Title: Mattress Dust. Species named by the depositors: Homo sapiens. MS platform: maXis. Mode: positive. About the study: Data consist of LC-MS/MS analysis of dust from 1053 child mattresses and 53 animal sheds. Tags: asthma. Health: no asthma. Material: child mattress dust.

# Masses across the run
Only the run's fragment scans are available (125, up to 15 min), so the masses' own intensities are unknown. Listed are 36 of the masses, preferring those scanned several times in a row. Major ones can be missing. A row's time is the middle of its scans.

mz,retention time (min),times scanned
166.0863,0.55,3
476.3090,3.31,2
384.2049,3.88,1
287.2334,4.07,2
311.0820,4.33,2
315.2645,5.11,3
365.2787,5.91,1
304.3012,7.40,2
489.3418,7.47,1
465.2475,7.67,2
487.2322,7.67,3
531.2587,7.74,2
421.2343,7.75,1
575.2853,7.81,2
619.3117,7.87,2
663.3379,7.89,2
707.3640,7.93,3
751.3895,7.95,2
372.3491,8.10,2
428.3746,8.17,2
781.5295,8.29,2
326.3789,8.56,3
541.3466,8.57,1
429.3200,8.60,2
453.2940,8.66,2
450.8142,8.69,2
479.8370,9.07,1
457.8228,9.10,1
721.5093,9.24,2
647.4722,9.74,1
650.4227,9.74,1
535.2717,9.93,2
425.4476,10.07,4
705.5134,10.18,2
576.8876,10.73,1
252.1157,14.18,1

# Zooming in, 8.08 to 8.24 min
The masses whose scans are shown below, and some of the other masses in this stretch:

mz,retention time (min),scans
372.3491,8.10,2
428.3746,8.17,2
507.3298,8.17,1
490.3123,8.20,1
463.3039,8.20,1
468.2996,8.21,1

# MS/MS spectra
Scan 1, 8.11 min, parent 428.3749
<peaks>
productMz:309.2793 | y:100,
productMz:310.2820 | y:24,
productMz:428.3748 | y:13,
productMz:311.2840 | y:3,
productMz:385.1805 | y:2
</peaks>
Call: Tentatively CCCCCCCCC=CCCCCCCCC(=O)OCC[N+](C)(CCO)CCO or a related isomer (C25H50NO4, [M]+).
Peak formulas, by exact mass: 309.2793 C20H37O2+ | 428.3748 precursor

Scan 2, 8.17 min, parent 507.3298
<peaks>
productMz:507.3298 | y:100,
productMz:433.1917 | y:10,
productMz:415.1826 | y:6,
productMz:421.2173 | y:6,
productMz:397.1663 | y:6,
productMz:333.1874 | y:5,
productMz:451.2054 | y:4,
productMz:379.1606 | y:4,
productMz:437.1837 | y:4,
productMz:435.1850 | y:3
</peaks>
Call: Tentative composition C29H47O7+. A better scan would help confirm this.

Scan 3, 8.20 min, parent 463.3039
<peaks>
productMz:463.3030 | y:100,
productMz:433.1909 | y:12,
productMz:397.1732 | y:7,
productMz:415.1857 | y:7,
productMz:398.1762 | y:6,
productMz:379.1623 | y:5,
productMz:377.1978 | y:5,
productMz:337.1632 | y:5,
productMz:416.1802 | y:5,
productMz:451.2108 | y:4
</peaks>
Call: Tentative composition C25H44NaO6+. This ion alone may not settle the call.

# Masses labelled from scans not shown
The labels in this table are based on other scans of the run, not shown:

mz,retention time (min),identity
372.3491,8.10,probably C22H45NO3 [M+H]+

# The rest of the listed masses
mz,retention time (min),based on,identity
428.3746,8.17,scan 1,"tentatively CCCCCCCCC=CCCCCCCCC(=O)OCC[N+](C)(CCO)CCO or an isomer, C25H50NO4 [M]+, usually a lab contaminant"
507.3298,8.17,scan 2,tentatively C29H47O7+
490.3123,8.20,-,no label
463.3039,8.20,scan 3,tentatively C25H44NaO6+
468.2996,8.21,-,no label